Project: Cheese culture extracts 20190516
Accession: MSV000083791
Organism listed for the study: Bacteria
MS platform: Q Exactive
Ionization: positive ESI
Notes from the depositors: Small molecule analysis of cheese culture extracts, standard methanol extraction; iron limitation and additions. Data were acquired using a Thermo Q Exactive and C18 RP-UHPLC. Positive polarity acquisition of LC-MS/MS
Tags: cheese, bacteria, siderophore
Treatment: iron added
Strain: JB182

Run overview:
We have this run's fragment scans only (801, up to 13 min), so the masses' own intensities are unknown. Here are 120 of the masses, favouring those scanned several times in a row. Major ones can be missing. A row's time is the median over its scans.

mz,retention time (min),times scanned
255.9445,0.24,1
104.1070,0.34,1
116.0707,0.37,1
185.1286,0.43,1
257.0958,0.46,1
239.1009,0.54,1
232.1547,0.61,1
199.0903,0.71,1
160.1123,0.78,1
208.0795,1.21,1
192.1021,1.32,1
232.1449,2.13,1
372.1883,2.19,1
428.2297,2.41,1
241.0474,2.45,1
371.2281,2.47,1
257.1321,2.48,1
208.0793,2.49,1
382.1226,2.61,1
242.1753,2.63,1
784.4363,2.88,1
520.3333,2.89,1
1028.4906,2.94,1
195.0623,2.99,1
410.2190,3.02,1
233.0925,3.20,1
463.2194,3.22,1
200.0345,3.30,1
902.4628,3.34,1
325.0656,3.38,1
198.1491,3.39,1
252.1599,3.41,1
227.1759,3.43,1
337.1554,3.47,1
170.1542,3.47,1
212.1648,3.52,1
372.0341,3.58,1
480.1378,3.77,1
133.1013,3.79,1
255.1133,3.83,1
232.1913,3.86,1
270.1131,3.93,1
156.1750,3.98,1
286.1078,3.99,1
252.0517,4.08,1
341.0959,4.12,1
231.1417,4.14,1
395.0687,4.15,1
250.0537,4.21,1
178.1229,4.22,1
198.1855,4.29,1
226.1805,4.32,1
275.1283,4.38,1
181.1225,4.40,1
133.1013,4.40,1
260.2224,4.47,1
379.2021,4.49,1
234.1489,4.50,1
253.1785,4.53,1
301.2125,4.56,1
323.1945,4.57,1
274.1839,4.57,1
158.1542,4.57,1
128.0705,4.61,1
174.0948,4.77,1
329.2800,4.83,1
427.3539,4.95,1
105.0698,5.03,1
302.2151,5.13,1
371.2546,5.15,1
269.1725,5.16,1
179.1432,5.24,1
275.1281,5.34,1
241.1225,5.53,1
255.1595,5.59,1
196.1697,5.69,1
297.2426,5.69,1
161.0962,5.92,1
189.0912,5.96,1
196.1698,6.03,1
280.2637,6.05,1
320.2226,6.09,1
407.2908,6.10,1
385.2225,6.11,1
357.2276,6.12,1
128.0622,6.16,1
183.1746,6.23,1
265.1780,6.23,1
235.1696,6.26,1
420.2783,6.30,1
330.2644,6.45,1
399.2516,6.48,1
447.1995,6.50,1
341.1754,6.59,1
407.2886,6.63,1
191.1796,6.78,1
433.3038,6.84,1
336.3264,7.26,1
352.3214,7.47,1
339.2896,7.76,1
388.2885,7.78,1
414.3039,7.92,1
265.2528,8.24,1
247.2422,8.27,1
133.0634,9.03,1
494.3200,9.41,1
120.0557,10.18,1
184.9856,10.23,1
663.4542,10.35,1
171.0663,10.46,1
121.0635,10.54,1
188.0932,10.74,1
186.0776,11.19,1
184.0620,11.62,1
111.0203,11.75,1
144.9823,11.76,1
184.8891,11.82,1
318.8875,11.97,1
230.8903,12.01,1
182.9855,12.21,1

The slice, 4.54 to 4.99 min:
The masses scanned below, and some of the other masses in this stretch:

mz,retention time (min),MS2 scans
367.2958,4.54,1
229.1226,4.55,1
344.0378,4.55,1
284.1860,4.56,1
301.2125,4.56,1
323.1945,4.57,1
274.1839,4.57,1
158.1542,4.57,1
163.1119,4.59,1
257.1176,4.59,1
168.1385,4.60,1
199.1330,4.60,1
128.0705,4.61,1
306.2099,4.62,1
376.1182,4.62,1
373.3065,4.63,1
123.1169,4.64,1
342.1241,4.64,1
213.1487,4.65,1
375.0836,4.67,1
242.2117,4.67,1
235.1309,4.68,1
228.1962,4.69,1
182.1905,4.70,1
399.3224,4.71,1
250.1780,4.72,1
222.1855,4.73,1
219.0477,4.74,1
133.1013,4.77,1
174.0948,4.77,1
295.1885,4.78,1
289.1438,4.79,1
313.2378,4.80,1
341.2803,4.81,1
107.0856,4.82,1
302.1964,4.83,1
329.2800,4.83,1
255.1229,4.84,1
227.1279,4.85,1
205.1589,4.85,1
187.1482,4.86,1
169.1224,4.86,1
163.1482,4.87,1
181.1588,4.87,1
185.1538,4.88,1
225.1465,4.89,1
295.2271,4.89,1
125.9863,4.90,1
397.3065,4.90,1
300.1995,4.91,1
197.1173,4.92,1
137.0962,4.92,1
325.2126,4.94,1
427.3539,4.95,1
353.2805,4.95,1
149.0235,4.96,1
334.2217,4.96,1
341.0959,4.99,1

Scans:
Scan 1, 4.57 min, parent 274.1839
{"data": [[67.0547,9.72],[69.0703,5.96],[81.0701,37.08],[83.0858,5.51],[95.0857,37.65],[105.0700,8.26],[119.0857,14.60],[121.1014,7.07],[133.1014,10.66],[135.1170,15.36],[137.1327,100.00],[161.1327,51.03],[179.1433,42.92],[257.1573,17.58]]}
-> Composition C14H28NO2S+; not identified further. (p = 0.96).
Peaks:
257.1573 C14H25O2S+ (NH3 lost)
179.1433 C12H19O+
161.1327 C12H17+
137.1327 C10H17+
135.1170 C10H15+
133.1014 C10H13+
121.1014 C9H13+
119.0857 C9H11+
105.0700 C8H9+
95.0857 C7H11+
83.0858 C6H11+
81.0701 C6H9+
69.0703 C5H9+
67.0547 C5H7+

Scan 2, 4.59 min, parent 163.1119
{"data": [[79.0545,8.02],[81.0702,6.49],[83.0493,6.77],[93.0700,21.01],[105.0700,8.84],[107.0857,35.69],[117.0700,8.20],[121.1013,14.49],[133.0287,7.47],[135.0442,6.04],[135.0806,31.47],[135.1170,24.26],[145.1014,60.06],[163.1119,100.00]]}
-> Composition C11H15O+; not identified further. (p = 1.00).
Peaks:
163.1119 C11H15O+ (precursor)
145.1014 C11H13+ (H2O lost)
135.1170 C10H15+ (CO lost)
135.0806 C9H11O+ (C2H4 lost)
121.1013 C9H13+ (C2H2O lost)
117.0700 C9H9+ (C2H6O lost)
107.0857 C8H11+ (C3H4O lost)
105.0700 C8H9+ (C3H6O lost)
93.0700 C7H9+ (C4H6O lost)
83.0493 C5H7O+ (C6H8 lost)
81.0702 C6H9+ (C5H6O lost)
79.0545 C6H7+ (C5H8O lost)

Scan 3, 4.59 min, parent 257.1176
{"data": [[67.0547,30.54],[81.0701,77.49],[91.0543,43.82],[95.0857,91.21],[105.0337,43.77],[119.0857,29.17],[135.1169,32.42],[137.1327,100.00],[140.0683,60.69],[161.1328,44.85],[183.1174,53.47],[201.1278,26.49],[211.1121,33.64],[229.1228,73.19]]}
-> Formula only (level 4): ion C16H17O3+; adduct uncertain.
Peaks:
229.1228 C15H17O2+ (CO lost)
211.1121 C15H15O+ (CH2O2 lost)
201.1278 C14H17O+ (C2O2 lost)
183.1174 C14H15+ (C2H2O3 lost)
119.0857 C9H11+
105.0337 C7H5O+
95.0857 C7H11+
91.0543 C7H7+
81.0701 C6H9+
67.0547 C5H7+

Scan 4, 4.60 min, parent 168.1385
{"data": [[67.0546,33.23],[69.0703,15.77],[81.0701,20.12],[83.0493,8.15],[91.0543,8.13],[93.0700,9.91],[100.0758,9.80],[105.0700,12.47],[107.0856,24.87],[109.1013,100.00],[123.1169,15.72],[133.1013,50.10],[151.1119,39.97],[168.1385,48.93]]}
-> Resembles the [M+H-H2O]+ spectrum of 3-hydroxy-4-decenoic acid (CCCCCC=CC(O)CC(=O)O, m/z 169.1223); the precursor differs by +HN -O. That gives C10H18NO+. Probably O replaced by NH (such as acid to amide); the site is not known.
Peaks:
168.1385 C10H18NO+ (precursor)
151.1119 C10H15O+ (NH3 lost)
133.1013 C10H13+ (H2O + NH3 lost)
123.1169 C9H15+ (CH3NO lost)
109.1013 C8H13+ (C2H5NO lost)
107.0856 C8H11+ (C2H7NO lost)
105.0700 C8H9+
100.0758 C5H10NO+ (C5H8 lost)
93.0700 C7H9+ (C3H9NO lost)
91.0543 C7H7+
83.0493 C5H7O+ (C5H11N lost)
81.0701 C6H9+ (C4H9NO lost)
69.0703 C5H9+ (C5H9NO lost)
67.0546 C5H7+

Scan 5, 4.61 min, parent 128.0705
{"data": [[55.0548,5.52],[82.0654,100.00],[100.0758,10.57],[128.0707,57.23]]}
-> Composition C6H10NO2+; not identified further. (p = 1.00).
Peaks:
128.0707 C6H10NO2+ (precursor)
100.0758 C5H10NO+ (CO lost)
82.0654 C5H8N+ (CH2O2 lost)
55.0548 C4H7+ (C2H3NO2 lost)

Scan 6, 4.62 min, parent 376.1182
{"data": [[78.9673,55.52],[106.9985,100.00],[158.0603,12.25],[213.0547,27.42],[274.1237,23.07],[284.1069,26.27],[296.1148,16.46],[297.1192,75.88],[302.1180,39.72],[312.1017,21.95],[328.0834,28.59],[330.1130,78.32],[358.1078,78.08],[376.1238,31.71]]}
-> Composition C22H18NO5+; not identified further. (p = 0.98).
Peaks:
358.1078 C22H16NO4+ (H2O lost)
330.1130 C21H16NO3+ (CH2O2 lost)
312.1017 C21H14NO2+ (CH2O2 + H2O lost)
302.1180 C20H16NO2+ (C2H2O3 lost)
284.1069 C20H14NO+ (C2H4O4 lost)
274.1237 C19H16NO+
213.0547 C13H9O3+
158.0603 C10H8NO+
106.9985 C2H3O5+

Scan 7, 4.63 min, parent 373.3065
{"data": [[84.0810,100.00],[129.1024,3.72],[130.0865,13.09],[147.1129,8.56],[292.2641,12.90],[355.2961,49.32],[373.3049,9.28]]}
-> Ion C20H41N2O4+, likely [M+H]+ of C20H40N2O4; structure open. (p = 0.99).
Peaks:
373.3049 C20H41N2O4+ (precursor)
355.2961 C20H39N2O3+ (H2O lost)
292.2641 C19H34NO+
147.1129 C6H15N2O2+
130.0865 C6H12NO2+
84.0810 C5H10N+

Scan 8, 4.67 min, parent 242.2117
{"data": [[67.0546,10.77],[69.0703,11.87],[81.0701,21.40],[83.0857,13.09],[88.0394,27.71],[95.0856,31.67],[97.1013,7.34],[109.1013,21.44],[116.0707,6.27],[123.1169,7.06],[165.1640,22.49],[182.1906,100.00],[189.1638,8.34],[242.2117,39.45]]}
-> Ion C14H28NO2+, likely [M+H]+ of C14H27NO2; structure open. (p = 0.83).
Peaks:
242.2117 C14H28NO2+ (precursor)
189.1638 C14H21+ (2 H2O + NH3 lost)
182.1906 C12H24N+ (C2H4O2 lost)
165.1640 C12H21+ (C2H7NO2 lost)
123.1169 C9H15+
116.0707 C5H10NO2+
109.1013 C8H13+
97.1013 C7H13+
95.0856 C7H11+
88.0394 C3H6NO2+
83.0857 C6H11+
81.0701 C6H9+
69.0703 C5H9+
67.0546 C5H7+

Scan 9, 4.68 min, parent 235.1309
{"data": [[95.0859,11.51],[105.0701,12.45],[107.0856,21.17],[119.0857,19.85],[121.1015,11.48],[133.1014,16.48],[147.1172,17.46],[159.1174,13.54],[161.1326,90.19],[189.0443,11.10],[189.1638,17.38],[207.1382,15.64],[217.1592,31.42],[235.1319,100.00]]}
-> Ion formula probably C12H20NaO3+. The call may need more than this one scan. (p = 0.74).
Peaks:
235.1319 C12H20NaO3+ (precursor)
161.1326 C12H17+
159.1174 C12H15+
147.1172 C11H15+
133.1014 C10H13+
121.1015 C9H13+
119.0857 C9H11+
107.0856 C8H11+
105.0701 C8H9+
95.0859 C7H11+

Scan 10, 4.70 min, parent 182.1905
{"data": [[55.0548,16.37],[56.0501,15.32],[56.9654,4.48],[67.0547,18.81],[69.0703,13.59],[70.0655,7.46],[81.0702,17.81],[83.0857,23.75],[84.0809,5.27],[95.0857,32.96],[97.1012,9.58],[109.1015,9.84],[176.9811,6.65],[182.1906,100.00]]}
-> Composition C12H24N+; not identified further. (p = 0.99).
Peaks:
182.1906 C12H24N+ (precursor)
109.1015 C8H13+ (C4H11N lost)
97.1012 C7H13+ (C5H11N lost)
95.0857 C7H11+ (C5H13N lost)
84.0809 C5H10N+ (C7H14 lost)
83.0857 C6H11+ (C6H13N lost)
81.0702 C6H9+
70.0655 C4H8N+
69.0703 C5H9+
67.0547 C5H7+
56.0501 C3H6N+
55.0548 C4H7+

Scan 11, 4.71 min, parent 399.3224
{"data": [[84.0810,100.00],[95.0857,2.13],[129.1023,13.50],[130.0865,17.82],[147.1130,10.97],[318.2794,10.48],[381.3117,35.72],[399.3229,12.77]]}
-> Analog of 3-hydroxytetradecanoyl lysine (CCCCCCCCCCCC(O)CC(=O)NC(CCCCN)C(=O)O); mass difference +26.0157, +C2H2. That gives C22H42N2O4 ([M+H]+). Probably C2H2 more (two carbons and a double bond); the site is not known. The link is tentative.
Peaks:
399.3229 C22H43N2O4+ (precursor)
381.3117 C22H41N2O3+ (H2O lost)
318.2794 C21H36NO+
147.1130 C6H15N2O2+
130.0865 C6H12NO2+
129.1023 C6H13N2O+
95.0857 C7H11+
84.0810 C5H10N+

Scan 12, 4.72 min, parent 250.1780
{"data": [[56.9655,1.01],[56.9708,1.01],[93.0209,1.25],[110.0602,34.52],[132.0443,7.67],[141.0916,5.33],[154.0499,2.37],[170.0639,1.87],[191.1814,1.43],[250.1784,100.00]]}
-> [M+Na]+ of C13H25NO2; a weak lead is 13-aminotridec-8-enoic acid, NCCCCC=CCCCCCCC(=O)O or something close to it. (p = 0.62). Class: Fatty Acyls. This ion alone may not settle the call.
Peaks:
250.1784 C13H25NNaO2+ (precursor)
141.0916 C8H13O2+
110.0602 C6H8NO+

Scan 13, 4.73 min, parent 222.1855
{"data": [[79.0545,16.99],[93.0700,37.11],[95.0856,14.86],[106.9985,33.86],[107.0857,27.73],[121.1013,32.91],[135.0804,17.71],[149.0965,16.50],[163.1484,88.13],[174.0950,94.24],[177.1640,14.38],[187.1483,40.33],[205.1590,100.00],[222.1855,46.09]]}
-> Composition C14H24NO+; not identified further. (p = 0.98).
Peaks:
222.1855 C14H24NO+ (precursor)
205.1590 C14H21O+ (NH3 lost)
187.1483 C14H19+ (H2O + NH3 lost)
177.1640 C13H21+ (CH3NO lost)
163.1484 C12H19+ (C2H5NO lost)
149.0965 C10H13O+ (C4H11N lost)
135.0804 C9H11O+ (C5H13N lost)
121.1013 C9H13+
107.0857 C8H11+
95.0856 C7H11+
93.0700 C7H9+
79.0545 C6H7+

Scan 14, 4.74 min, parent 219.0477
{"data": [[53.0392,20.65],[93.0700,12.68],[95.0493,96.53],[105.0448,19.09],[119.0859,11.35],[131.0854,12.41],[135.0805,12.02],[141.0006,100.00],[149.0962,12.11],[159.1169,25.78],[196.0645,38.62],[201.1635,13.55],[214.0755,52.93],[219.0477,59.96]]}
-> [M+H]+ of C12H10O2S; best candidate, uncertain: Diphenylsulfone, O=S(=O)(c1ccccc1)c1ccccc1. (p = 0.58). Class: Benzene and substituted derivatives.
Peaks:
219.0477 C12H11O2S+ (precursor)
141.0006 C6H5O2S+ (C6H6 lost)
131.0854 C10H11+ (C2O2S lost)
119.0859 C9H11+ (C3O2S lost)
95.0493 C6H7O+
53.0392 C4H5+
Candidates for C12H10O2S [M+H]+, with the chance of each:
Diphenylsulfone, O=S(=O)(c1ccccc1)c1ccccc1, p=58%
5-(benzenesulfonyl)cyclohexa-1,2,4-triene, O=S(=O)(C1=CC=C=CC1)c1ccccc1, p=5%
none of these, p=37%

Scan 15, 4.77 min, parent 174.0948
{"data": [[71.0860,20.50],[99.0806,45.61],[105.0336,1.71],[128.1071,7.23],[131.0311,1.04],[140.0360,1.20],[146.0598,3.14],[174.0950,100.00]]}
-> Composition C8H16NOS+; not identified further. (p = 0.99).
Peaks:
174.0950 C8H16NOS+ (precursor)
128.1071 C7H14NO+ (CH2S lost)
99.0806 C6H11O+ (C2H5NS lost)
71.0860 C5H11+

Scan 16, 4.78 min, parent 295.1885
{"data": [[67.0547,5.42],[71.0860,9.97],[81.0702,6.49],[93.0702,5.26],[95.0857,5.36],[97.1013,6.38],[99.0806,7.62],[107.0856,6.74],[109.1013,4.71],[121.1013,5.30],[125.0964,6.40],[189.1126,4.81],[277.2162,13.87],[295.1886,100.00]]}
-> Fragments with one fitting formula: 125.0964 C8H13O+, 121.1013 C9H13+, 109.1013 C8H13+, 107.0856 C8H11+, 99.0806 C6H11O+, 97.1013 C7H13+, 95.0857 C7H11+, 93.0702 C7H9+, 81.0702 C6H9+, 71.0860 C5H11+, 67.0547 C5H7+. No formula scored well. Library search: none.

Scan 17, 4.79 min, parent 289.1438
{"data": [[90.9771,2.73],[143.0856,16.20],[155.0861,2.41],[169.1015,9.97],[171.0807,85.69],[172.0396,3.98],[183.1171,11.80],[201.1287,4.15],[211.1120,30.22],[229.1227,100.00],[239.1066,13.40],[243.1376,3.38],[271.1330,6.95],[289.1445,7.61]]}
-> Composition C17H21O4+; not identified further. (p = 0.99).
Peaks:
289.1445 C17H21O4+ (precursor)
271.1330 C17H19O3+ (H2O lost)
239.1066 C16H15O2+
229.1227 C15H17O2+ (C2H4O2 lost)
211.1120 C15H15O+ (C2H6O3 lost)
201.1287 C14H17O+ (C3H4O3 lost)
183.1171 C14H15+
171.0807 C12H11O+
169.1015 C13H13+
143.0856 C11H11+

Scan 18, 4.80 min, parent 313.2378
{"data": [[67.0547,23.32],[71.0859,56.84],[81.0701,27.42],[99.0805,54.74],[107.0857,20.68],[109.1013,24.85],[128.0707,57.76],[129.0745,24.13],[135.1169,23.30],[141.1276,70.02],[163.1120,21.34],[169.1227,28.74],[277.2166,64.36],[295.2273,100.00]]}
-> Composition C18H33O4+; not identified further. (p = 1.00).
Peaks:
295.2273 C18H31O3+ (H2O lost)
277.2166 C18H29O2+ (2 H2O lost)
169.1227 C10H17O2+
163.1120 C11H15O+
141.1276 C9H17O+
135.1169 C10H15+
109.1013 C8H13+
107.0857 C8H11+
99.0805 C6H11O+
81.0701 C6H9+
71.0859 C5H11+
67.0547 C5H7+

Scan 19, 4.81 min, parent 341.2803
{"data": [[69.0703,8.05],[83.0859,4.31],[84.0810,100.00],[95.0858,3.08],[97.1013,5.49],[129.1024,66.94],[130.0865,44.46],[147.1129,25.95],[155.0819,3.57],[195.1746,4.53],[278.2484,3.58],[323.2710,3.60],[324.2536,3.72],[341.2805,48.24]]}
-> Ion C19H37N2O3+, likely [M+H]+ of C19H36N2O3; structure open. (p = 0.78).
Peaks:
341.2805 C19H37N2O3+ (precursor)
195.1746 C13H23O+
147.1129 C6H15N2O2+
130.0865 C6H12NO2+
129.1024 C6H13N2O+
97.1013 C7H13+
84.0810 C5H10N+
83.0859 C6H11+
69.0703 C5H9+

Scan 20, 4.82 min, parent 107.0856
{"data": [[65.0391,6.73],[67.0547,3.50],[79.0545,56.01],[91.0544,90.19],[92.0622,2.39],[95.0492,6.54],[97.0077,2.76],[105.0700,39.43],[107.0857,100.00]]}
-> Composition C8H11+; not identified further. (p = 1.00).
Peaks:
107.0857 C8H11+ (precursor)
91.0544 C7H7+ (CH4 lost)
79.0545 C6H7+ (C2H4 lost)
65.0391 C5H5+ (C3H6 lost)

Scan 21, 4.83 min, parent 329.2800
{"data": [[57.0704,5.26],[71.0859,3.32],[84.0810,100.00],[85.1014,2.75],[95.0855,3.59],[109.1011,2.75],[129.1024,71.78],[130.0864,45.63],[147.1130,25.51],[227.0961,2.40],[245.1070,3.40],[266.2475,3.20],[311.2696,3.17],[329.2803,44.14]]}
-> C18H36N2O3, seen as [M+H]+. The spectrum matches Lys-C12:0, CCCCCCCCCCCC(=O)NC(CCCCN)C(=O)O (MSI level 2). Branching and double-bond position are not determined by this spectrum. Class: Organic acids and derivatives > Carboxylic acids and derivatives.
Peaks:
329.2803 C18H37N2O3+ (precursor)
311.2696 C18H35N2O2+ (H2O lost)
266.2475 C17H32NO+ (CH5NO2 lost)
147.1130 C6H15N2O2+
130.0864 C6H12NO2+
129.1024 C6H13N2O+
109.1011 C8H13+
95.0855 C7H11+
85.1014 C6H13+
84.0810 C5H10N+
71.0859 C5H11+
57.0704 C4H9+

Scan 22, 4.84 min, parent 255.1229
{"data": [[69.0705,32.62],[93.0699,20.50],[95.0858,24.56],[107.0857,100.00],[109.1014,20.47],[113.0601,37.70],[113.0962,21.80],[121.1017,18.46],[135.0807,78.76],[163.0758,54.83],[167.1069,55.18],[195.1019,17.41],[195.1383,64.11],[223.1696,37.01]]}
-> Losses from the precursor: C2H4O2 to 195.1019, C6H10O5 to 93.0699. Candidate ion formulas, none certain: C13H19O5+, score 0.74. If right, neutral C13H18O5, [M+H]+. If C13H19O5+: fragments: 195.1019 C11H15O3+, 167.1069 C10H15O2+, 163.0758 C10H11O2+, 135.0807 C9H11O+, 121.1017 C9H13+, 113.0962 C7H13O+, 113.0601 C6H9O2+, 109.1014 C8H13+, 107.0857 C8H11+, 95.0858 C7H11+, 93.0699 C7H9+, 69.0705 C5H9+. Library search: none.

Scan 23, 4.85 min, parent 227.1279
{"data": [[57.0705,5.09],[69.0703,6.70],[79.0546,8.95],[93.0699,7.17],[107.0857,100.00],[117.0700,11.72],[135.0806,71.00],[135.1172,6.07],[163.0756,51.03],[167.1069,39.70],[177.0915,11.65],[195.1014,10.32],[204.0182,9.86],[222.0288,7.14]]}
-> Ion C12H19O4+, likely [M+H]+ of C12H18O4; structure open. (p = 0.96).
Peaks:
195.1014 C11H15O3+ (CH4O lost)
177.0915 C11H13O2+
167.1069 C10H15O2+ (C2H4O2 lost)
163.0756 C10H11O2+
135.1172 C10H15+ (C2H4O4 lost)
135.0806 C9H11O+ (C3H8O3 lost)
117.0700 C9H9+
107.0857 C8H11+
93.0699 C7H9+
79.0546 C6H7+
69.0703 C5H9+
57.0705 C4H9+

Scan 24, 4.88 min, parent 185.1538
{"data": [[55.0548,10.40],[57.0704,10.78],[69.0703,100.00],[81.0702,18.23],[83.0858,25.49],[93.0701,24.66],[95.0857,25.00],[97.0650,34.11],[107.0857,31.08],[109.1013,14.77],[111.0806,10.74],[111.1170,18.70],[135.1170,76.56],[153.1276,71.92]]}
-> Composition C11H21O2+; not identified further. (p = 1.00).
Peaks:
153.1276 C10H17O+ (CH4O lost)
135.1170 C10H15+
111.1170 C8H15+ (C3H6O2 lost)
111.0806 C7H11O+ (C4H10O lost)
109.1013 C8H13+ (C3H8O2 lost)
107.0857 C8H11+
97.0650 C6H9O+ (C5H12O lost)
95.0857 C7H11+ (C4H10O2 lost)
93.0701 C7H9+
83.0858 C6H11+
81.0702 C6H9+
69.0703 C5H9+
57.0704 C4H9+
55.0548 C4H7+

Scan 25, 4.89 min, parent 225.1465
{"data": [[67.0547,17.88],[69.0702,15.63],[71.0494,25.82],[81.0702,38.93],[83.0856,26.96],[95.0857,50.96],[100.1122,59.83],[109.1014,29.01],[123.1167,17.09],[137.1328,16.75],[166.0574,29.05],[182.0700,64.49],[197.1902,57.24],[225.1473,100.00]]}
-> Fragments with one fitting formula: 123.1167 C9H15+, 100.1122 C6H14N+, 83.0856 C6H11+, 71.0494 C4H7O+, 69.0702 C5H9+. No formula scored well. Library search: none.

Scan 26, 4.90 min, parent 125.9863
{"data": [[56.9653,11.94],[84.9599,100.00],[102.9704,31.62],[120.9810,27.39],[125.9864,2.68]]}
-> Likely calcium adduct ion: CaC3H4NO2+. (p = 0.65)

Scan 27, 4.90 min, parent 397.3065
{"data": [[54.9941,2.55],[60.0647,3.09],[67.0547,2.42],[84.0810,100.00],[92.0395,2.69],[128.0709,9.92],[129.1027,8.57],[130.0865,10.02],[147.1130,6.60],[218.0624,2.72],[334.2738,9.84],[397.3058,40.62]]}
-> Ion C22H41N2O4+, likely [M+H]+ of C22H40N2O4; structure open. (p = 0.89).
Peaks:
397.3058 C22H41N2O4+ (precursor)
334.2738 C21H36NO2+ (CH5NO2 lost)
147.1130 C6H15N2O2+
130.0865 C6H12NO2+
129.1027 C6H13N2O+
128.0709 C6H10NO2+
84.0810 C5H10N+

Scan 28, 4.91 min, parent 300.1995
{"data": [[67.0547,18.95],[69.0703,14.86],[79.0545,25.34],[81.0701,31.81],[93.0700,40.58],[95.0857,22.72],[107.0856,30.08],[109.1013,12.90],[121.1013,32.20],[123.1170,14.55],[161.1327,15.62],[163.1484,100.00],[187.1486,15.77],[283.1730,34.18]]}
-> Composition C16H30NO2S+; not identified further. (p = 0.93).
Peaks:
283.1730 C16H27O2S+ (NH3 lost)
187.1486 C14H19+
163.1484 C12H19+
161.1327 C12H17+
123.1170 C9H15+
121.1013 C9H13+
109.1013 C8H13+
107.0856 C8H11+
95.0857 C7H11+
93.0700 C7H9+
81.0701 C6H9+
79.0545 C6H7+
69.0703 C5H9+
67.0547 C5H7+

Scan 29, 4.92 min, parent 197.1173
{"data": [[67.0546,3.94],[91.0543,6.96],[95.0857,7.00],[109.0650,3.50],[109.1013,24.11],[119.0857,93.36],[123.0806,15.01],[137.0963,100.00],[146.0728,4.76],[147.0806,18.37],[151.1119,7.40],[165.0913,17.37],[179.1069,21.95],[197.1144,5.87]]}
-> Composition C11H17O3+; not identified further. (p = 1.00).
Peaks:
179.1069 C11H15O2+ (H2O lost)
165.0913 C10H13O2+ (CH4O lost)
151.1119 C10H15O+ (CH2O2 lost)
147.0806 C10H11O+
137.0963 C9H13O+ (C2H4O2 lost)
123.0806 C8H11O+ (C3H6O2 lost)
119.0857 C9H11+ (C2H6O3 lost)
109.1013 C8H13+ (C3H4O3 lost)
95.0857 C7H11+
91.0543 C7H7+

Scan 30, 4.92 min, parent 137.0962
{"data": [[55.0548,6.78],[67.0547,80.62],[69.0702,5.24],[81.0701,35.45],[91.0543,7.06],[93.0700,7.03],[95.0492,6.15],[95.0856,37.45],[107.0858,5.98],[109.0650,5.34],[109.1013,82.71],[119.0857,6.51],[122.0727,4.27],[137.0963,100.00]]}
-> Level 3: related to FA 9:2, with -H2O (-18.0106 Da). That gives C9H13O+. Likely change: water lost: an anhydro form, or an in-source dehydration ion of the same compound. The scaffold is a hypothesis.
Peaks:
137.0963 C9H13O+ (precursor)
119.0857 C9H11+ (H2O lost)
109.1013 C8H13+ (CO lost)
109.0650 C7H9O+ (C2H4 lost)
107.0858 C8H11+ (CH2O lost)
95.0856 C7H11+ (C2H2O lost)
95.0492 C6H7O+ (C3H6 lost)
93.0700 C7H9+ (C2H4O lost)
91.0543 C7H7+ (C2H6O lost)
81.0701 C6H9+ (C3H4O lost)
69.0702 C5H9+ (C4H4O lost)
67.0547 C5H7+ (C4H6O lost)
55.0548 C4H7+ (C5H6O lost)

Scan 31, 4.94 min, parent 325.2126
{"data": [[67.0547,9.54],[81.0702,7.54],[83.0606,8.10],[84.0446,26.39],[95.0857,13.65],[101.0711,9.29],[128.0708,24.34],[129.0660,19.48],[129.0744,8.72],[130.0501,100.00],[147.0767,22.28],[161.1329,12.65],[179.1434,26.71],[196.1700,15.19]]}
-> Ion C17H29N2O4+, likely [M+H]+ of C17H28N2O4; structure open. (p = 0.85). Class: Carboxylic acids and derivatives.
Peaks:
196.1700 C12H22NO+
179.1434 C12H19O+
161.1329 C12H17+
147.0767 C5H11N2O3+
130.0501 C5H8NO3+
129.0660 C5H9N2O2+
128.0708 C6H10NO2+
101.0711 C4H9N2O+
95.0857 C7H11+
84.0446 C4H6NO+
83.0606 C4H7N2+
81.0702 C6H9+
67.0547 C5H7+

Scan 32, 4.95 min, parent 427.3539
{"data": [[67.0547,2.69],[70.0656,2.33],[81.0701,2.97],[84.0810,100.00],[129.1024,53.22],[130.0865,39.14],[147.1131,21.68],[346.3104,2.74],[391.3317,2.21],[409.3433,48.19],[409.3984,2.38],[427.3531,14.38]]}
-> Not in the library, but it fragments like 3-hydroxytetradecanoyl lysine (CCCCCCCCCCCC(O)CC(=O)NC(CCCCN)C(=O)O) offset by +54.0470 = +C4H6. Ion C24H47N2O4+, neutral C24H46N2O4.
Peaks:
427.3531 C24H47N2O4+ (precursor)
409.3433 C24H45N2O3+ (H2O lost)
391.3317 C24H43N2O2+ (2 H2O lost)
346.3104 C23H40NO+
147.1131 C6H15N2O2+
130.0865 C6H12NO2+
129.1024 C6H13N2O+
84.0810 C5H10N+
81.0701 C6H9+
67.0547 C5H7+

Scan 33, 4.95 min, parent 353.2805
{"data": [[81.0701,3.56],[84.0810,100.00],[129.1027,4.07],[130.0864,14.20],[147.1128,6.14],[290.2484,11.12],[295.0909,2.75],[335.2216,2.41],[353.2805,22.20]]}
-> Ion C20H37N2O3+, likely [M+H]+ of C20H36N2O3; structure open. (p = 0.93). Class: Carboxylic acids and derivatives.
Peaks:
353.2805 C20H37N2O3+ (precursor)
290.2484 C19H32NO+ (CH5NO2 lost)
147.1128 C6H15N2O2+
130.0864 C6H12NO2+
129.1027 C6H13N2O+
84.0810 C5H10N+

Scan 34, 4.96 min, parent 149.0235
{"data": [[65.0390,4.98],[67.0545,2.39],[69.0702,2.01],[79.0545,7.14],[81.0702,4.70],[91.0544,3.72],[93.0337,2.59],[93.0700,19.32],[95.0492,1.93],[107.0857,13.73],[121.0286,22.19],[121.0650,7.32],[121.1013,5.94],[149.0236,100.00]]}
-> Composition C8H5O3+; not identified further.

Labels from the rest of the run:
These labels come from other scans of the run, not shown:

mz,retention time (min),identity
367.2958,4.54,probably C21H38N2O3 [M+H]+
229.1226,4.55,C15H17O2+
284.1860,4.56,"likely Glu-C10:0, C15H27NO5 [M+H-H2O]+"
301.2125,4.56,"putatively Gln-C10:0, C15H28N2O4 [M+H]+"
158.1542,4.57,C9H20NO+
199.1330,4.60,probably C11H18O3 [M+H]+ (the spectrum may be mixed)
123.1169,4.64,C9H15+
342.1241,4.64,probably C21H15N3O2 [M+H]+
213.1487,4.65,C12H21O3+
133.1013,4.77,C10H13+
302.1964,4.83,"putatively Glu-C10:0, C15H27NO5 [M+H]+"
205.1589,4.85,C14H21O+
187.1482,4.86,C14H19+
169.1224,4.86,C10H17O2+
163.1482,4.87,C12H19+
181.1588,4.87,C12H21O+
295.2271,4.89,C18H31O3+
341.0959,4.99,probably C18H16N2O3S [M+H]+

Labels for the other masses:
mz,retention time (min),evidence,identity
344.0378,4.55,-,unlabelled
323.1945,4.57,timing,probably [M+Na]+ of the molecule that gives 301.2125 (putatively Gln-C10:0)
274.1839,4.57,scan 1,C14H28NO2S+
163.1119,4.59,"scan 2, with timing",probably [M+H-2H2O]+ of the molecule that gives 199.1330 (C11H18O3)
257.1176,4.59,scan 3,C16H17O3+
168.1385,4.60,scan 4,C10H18NO+
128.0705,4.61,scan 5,C6H10NO2+
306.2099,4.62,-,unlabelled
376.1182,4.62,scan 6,C22H18NO5+
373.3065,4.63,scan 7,probably C20H40N2O4 [M+H]+
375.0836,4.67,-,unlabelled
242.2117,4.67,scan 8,probably C14H27NO2 [M+H]+
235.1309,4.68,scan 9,tentatively C12H20NaO3+
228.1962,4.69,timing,probably [M+H]+ of the molecule that gives 250.1780 (tentatively 13-aminotridec-8-enoic acid or an isomer)
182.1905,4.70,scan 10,C12H24N+
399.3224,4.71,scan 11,probably C22H42N2O4 [M+H]+
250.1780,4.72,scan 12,"tentatively 13-aminotridec-8-enoic acid or an isomer, C13H25NO2 [M+Na]+"
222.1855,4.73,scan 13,C14H24NO+
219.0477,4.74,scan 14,"tentatively Diphenylsulfone, C12H10O2S [M+H]+, usually a lab contaminant"
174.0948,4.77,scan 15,C8H16NOS+
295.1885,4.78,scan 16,unlabelled
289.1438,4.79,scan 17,C17H21O4+
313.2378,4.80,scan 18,C18H33O4+
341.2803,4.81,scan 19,probably C19H36N2O3 [M+H]+
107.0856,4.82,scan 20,C8H11+
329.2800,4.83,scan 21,"putatively Lys-C12:0 or an isomer, C18H36N2O3 [M+H]+"
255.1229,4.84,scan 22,unlabelled
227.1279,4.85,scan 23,probably C12H18O4 [M+H]+
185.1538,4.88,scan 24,C11H21O2+
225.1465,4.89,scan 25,unlabelled
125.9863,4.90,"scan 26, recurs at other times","probably a calcium adduct ion (perhaps background, or a peak's tail)"
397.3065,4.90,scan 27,probably C22H40N2O4 [M+H]+
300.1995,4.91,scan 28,C16H30NO2S+
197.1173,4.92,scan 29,C11H17O3+
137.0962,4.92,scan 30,C9H13O+
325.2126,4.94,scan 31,probably C17H28N2O4 [M+H]+
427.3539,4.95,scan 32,C24H47N2O4+
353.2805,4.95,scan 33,probably C20H36N2O3 [M+H]+
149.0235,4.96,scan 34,probably C8H5O3+
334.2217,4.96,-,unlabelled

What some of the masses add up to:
- At 4.56 min, 2 masses probably come from one molecule, putatively Gln-C10:0 (C15H28N2O4): 301.2125 [M+H]+ and 323.1945 [M+Na]+.
- At 4.60 min, 2 masses probably come from one molecule, C11H18O3: 199.1330 [M+H]+ and 163.1119 [M+H-2H2O]+.
- At 4.72 min, 2 masses probably come from one molecule, tentatively 13-aminotridec-8-enoic acid or an isomer (C13H25NO2): 250.1780 [M+Na]+ and 228.1962 [M+H]+.